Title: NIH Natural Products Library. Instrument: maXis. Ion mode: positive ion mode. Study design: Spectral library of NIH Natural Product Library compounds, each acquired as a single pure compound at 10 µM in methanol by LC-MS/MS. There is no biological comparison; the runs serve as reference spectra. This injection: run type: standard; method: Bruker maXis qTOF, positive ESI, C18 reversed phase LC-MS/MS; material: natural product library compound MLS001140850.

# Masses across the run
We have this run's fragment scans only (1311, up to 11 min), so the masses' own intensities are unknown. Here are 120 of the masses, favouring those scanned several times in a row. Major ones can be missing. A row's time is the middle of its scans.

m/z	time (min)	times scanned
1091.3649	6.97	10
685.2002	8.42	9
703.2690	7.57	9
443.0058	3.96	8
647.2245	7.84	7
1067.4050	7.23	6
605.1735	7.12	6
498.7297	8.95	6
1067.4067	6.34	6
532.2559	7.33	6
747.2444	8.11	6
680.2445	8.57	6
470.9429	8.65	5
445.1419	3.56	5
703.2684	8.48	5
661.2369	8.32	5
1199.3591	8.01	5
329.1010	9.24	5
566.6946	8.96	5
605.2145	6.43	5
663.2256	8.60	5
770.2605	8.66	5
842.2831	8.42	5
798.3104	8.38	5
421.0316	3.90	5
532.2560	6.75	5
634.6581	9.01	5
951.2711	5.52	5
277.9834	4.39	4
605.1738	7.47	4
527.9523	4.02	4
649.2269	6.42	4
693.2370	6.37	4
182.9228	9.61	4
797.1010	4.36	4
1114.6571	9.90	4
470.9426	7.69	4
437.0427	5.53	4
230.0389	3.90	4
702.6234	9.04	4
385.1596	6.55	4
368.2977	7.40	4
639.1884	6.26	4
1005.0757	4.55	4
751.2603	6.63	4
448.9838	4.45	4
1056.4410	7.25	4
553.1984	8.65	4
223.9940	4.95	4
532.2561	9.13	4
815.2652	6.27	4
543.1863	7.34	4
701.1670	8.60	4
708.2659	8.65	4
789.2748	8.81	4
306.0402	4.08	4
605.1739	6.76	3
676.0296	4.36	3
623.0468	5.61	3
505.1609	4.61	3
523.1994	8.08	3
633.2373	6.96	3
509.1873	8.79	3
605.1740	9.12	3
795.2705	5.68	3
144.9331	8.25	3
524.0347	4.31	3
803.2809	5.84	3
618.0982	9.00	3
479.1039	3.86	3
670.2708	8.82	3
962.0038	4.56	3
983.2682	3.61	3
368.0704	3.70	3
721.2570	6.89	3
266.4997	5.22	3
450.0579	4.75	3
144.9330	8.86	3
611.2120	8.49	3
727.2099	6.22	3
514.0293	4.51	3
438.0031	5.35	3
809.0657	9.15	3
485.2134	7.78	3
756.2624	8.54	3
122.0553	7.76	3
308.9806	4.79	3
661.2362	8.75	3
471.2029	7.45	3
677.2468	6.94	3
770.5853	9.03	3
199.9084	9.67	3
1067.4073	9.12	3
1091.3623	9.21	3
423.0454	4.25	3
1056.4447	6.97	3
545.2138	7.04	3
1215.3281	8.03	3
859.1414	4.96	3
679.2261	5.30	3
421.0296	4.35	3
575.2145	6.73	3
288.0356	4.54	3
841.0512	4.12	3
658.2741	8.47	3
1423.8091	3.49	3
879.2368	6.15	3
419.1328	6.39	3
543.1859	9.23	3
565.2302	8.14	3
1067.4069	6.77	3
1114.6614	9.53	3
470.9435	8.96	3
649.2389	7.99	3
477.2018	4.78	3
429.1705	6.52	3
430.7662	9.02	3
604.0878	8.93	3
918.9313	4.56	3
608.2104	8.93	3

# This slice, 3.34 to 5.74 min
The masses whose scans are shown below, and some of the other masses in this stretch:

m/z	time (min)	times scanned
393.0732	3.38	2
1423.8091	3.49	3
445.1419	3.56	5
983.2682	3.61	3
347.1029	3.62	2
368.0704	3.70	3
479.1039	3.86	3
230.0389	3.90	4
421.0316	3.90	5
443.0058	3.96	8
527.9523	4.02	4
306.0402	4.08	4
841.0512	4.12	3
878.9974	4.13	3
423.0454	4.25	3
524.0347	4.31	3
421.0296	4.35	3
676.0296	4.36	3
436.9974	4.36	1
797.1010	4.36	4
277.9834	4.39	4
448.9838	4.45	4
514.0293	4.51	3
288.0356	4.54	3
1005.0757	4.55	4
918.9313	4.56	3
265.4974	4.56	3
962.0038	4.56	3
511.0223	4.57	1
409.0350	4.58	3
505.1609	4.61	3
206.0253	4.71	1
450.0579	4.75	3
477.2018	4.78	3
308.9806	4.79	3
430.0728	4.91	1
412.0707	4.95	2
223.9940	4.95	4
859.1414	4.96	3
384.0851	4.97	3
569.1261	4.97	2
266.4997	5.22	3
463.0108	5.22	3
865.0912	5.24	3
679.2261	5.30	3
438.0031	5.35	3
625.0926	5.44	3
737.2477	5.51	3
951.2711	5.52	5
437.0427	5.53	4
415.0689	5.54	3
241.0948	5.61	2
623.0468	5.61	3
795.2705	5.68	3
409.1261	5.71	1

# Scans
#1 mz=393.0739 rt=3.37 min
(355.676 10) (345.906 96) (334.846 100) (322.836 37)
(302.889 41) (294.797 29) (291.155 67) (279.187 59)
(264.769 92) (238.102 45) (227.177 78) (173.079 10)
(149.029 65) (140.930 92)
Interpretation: Best ion formula, uncertain: C20H14ClN4O3+. This scan alone may not settle the call. Some main peaks are unassigned, so the spectrum may be mixed.

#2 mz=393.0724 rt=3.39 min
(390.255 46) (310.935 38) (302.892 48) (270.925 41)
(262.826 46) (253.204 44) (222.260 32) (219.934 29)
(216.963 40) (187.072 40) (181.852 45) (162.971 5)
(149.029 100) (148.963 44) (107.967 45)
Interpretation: Best ion formula, uncertain: C20H14ClN4O3+. This scan alone may not settle the call. Some main peaks are unassigned, so the spectrum may be mixed.

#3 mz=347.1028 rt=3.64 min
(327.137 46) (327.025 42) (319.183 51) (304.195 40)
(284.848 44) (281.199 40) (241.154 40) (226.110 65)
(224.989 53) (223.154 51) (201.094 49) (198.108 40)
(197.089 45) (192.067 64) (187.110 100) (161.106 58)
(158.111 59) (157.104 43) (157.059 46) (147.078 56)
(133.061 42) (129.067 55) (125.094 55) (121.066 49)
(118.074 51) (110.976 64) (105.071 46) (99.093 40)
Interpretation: Low-mass fragments fit 99.093 C5H11N2+.

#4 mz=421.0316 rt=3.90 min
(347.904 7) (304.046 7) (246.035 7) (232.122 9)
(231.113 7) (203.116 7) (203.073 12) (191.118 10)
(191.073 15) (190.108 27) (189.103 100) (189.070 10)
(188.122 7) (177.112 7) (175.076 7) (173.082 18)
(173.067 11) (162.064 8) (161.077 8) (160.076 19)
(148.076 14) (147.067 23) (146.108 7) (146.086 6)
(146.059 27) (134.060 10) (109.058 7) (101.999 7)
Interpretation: Unknown.

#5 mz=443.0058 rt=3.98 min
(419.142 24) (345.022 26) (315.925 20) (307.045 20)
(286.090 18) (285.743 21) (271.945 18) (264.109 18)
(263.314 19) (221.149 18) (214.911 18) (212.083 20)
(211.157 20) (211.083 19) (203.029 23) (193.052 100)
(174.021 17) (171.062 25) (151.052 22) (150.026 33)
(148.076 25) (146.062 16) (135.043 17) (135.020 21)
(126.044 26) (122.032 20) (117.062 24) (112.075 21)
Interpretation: Formula candidates: C15H21BrKN2O4S+ 0.35.

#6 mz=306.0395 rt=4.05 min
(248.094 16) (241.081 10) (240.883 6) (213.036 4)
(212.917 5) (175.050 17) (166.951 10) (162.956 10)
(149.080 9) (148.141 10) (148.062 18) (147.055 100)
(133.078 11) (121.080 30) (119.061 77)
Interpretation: Formula candidates: C9H12N3O7S+ 0.14.

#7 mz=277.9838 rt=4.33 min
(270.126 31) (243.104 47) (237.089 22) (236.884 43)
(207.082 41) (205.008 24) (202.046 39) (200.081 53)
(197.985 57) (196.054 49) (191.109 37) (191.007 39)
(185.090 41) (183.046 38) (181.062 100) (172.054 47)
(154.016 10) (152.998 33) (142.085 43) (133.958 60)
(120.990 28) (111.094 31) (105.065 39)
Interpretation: No confident match or formula.

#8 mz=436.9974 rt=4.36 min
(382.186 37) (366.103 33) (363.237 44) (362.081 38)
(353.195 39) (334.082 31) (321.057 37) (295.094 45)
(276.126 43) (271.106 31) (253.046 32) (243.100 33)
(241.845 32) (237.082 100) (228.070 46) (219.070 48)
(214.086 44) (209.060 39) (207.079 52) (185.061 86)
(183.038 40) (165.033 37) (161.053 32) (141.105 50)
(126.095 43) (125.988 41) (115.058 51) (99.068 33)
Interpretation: Low-mass fragments fit 141.105 C7H13N2O+. Formula candidates: C18H18BrN2O2S2+ 0.10.

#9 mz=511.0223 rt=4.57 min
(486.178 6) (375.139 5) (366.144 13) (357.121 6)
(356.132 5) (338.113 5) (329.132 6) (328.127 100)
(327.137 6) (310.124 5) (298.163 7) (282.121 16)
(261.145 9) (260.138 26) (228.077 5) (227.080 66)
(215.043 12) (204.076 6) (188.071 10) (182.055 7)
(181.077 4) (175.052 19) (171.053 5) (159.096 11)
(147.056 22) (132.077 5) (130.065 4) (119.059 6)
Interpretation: Formula candidates: C18H25BrKN4O2S2+ 0.42.

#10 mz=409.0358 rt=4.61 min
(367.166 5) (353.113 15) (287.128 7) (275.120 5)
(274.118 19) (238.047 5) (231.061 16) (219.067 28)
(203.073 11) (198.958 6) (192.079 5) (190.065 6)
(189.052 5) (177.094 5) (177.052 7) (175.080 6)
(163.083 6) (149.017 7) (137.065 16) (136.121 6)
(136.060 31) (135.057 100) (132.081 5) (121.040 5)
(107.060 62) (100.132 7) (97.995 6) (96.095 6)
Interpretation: Formula candidates: C13H17N2O9S2+ 0.17.

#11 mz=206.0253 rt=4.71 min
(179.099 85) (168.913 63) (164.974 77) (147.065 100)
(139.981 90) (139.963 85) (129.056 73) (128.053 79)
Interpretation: Best ion formula, uncertain: C10H8NO2S+. This scan alone may not settle the call.

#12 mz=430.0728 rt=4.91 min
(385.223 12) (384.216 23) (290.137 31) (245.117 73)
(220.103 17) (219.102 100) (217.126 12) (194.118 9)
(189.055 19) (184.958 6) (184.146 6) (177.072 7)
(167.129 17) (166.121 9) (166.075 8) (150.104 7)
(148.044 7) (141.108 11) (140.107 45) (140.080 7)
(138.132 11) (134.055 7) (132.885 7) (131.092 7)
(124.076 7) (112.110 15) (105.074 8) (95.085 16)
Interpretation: Formula candidates: C16H20N3O7S2+ 0.10; C18H21ClNO7S+ 0.09.

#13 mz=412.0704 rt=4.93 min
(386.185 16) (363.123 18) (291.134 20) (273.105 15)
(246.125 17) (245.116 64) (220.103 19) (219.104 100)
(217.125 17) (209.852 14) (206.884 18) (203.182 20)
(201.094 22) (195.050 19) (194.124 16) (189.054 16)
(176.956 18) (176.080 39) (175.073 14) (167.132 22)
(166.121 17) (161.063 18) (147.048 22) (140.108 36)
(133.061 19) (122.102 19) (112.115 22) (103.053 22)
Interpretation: Formula candidates: C12H23NNaO9S2+ 0.12.

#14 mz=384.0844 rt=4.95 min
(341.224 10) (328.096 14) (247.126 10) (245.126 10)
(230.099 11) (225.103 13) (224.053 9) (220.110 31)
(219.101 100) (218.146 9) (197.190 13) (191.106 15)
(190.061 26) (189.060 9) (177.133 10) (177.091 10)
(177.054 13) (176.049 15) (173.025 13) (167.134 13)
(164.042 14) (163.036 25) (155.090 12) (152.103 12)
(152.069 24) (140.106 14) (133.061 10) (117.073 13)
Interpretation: Formula candidates: C15H18N3O7S+ 0.44.

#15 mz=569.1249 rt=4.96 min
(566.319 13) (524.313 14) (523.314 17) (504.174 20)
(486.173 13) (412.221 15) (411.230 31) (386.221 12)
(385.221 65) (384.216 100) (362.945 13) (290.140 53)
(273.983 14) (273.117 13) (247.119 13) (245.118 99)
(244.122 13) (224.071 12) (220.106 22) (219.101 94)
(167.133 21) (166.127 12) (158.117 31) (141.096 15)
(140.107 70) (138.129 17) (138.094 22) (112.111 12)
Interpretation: Low-mass fragments fit 138.129 C9H16N+, 112.111 C7H14N+.

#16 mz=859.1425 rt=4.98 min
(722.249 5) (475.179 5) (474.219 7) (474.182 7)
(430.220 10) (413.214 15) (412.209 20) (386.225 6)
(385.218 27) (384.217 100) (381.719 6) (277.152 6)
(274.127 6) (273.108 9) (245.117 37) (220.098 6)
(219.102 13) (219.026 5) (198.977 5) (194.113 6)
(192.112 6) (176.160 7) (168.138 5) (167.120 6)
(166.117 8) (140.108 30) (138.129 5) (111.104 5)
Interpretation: Low-mass fragments fit 167.120 C9H15N2O+, 138.129 C9H16N+.

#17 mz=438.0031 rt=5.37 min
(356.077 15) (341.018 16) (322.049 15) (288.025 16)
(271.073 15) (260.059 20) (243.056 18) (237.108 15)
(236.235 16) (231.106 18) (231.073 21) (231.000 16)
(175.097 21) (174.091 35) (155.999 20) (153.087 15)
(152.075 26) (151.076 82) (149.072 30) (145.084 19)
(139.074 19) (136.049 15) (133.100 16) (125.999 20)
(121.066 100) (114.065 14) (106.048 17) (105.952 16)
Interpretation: Low-mass fragments fit 114.065 C4H8N3O+, 106.048 C3H8NO3+.

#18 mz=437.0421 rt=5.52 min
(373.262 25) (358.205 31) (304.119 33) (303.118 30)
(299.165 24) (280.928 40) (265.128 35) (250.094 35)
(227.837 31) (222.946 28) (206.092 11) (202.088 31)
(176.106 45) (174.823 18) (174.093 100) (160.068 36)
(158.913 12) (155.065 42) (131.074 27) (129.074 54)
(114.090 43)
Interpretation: Formula candidates: C13H19N4O7P2S+ 0.11.

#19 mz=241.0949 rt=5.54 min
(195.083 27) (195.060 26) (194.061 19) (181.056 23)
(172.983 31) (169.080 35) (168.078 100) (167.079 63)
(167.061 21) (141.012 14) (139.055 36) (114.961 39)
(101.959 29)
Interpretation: The ion is C14H13N2O2+. This scan alone may not settle the call. Some main peaks are unassigned, so the spectrum may be mixed.

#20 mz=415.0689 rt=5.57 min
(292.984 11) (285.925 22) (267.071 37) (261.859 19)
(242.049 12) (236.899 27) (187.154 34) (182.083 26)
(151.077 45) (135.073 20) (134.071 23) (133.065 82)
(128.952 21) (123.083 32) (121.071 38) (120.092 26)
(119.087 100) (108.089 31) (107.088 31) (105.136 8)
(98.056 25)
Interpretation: Best ion formula, uncertain: C23H21Cl2OS+. This scan alone may not settle the call. Some main peaks are unassigned, so the spectrum may be mixed.

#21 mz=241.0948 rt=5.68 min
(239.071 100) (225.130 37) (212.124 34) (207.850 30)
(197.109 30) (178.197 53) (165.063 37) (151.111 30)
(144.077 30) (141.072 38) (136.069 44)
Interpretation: Best ion formula, uncertain: C14H13N2O2+. This scan alone may not settle the call. Some main peaks are unassigned, so the spectrum may be mixed.

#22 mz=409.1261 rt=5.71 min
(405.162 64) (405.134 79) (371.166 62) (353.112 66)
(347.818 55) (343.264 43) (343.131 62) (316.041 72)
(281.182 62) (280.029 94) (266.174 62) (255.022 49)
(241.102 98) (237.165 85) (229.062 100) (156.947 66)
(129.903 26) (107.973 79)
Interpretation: The ion is C21H22NaO7+. This scan alone may not settle the call. Some main peaks are unassigned, so the spectrum may be mixed.

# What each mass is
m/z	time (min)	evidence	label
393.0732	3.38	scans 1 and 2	tentatively C20H14ClN4O3+ (the spectrum may be mixed)
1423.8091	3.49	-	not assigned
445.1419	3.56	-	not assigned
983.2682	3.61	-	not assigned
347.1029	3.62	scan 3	not assigned
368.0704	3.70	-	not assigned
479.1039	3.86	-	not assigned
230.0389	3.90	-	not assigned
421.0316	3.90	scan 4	not assigned
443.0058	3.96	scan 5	not assigned
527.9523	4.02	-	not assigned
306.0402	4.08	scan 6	not assigned
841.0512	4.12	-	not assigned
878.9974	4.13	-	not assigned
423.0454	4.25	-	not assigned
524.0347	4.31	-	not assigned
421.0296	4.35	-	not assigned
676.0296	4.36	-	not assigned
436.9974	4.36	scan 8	not assigned
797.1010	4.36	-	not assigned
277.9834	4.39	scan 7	not assigned
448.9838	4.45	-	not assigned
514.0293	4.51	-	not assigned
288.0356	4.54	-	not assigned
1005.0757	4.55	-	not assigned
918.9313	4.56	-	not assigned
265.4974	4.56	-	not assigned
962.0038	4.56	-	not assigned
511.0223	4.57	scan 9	not assigned
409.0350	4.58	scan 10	not assigned
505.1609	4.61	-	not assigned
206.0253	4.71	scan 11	tentatively C10H8NO2S+
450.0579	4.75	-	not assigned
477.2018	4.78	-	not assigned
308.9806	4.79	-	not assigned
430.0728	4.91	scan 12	not assigned
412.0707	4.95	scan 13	not assigned
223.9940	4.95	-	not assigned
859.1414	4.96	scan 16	not assigned
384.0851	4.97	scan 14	not assigned
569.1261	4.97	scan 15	not assigned
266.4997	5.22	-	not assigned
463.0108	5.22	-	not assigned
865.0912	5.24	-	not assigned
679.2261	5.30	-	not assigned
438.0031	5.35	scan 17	not assigned
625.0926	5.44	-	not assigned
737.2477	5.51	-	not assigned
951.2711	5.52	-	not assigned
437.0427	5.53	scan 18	not assigned
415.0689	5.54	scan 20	tentatively C23H21Cl2OS+ (the spectrum may be mixed)
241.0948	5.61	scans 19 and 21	probably C14H13N2O2+ (the spectrum may be mixed)
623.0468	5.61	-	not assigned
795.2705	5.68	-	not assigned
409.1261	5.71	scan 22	probably C21H22NaO7+ (the spectrum may be mixed)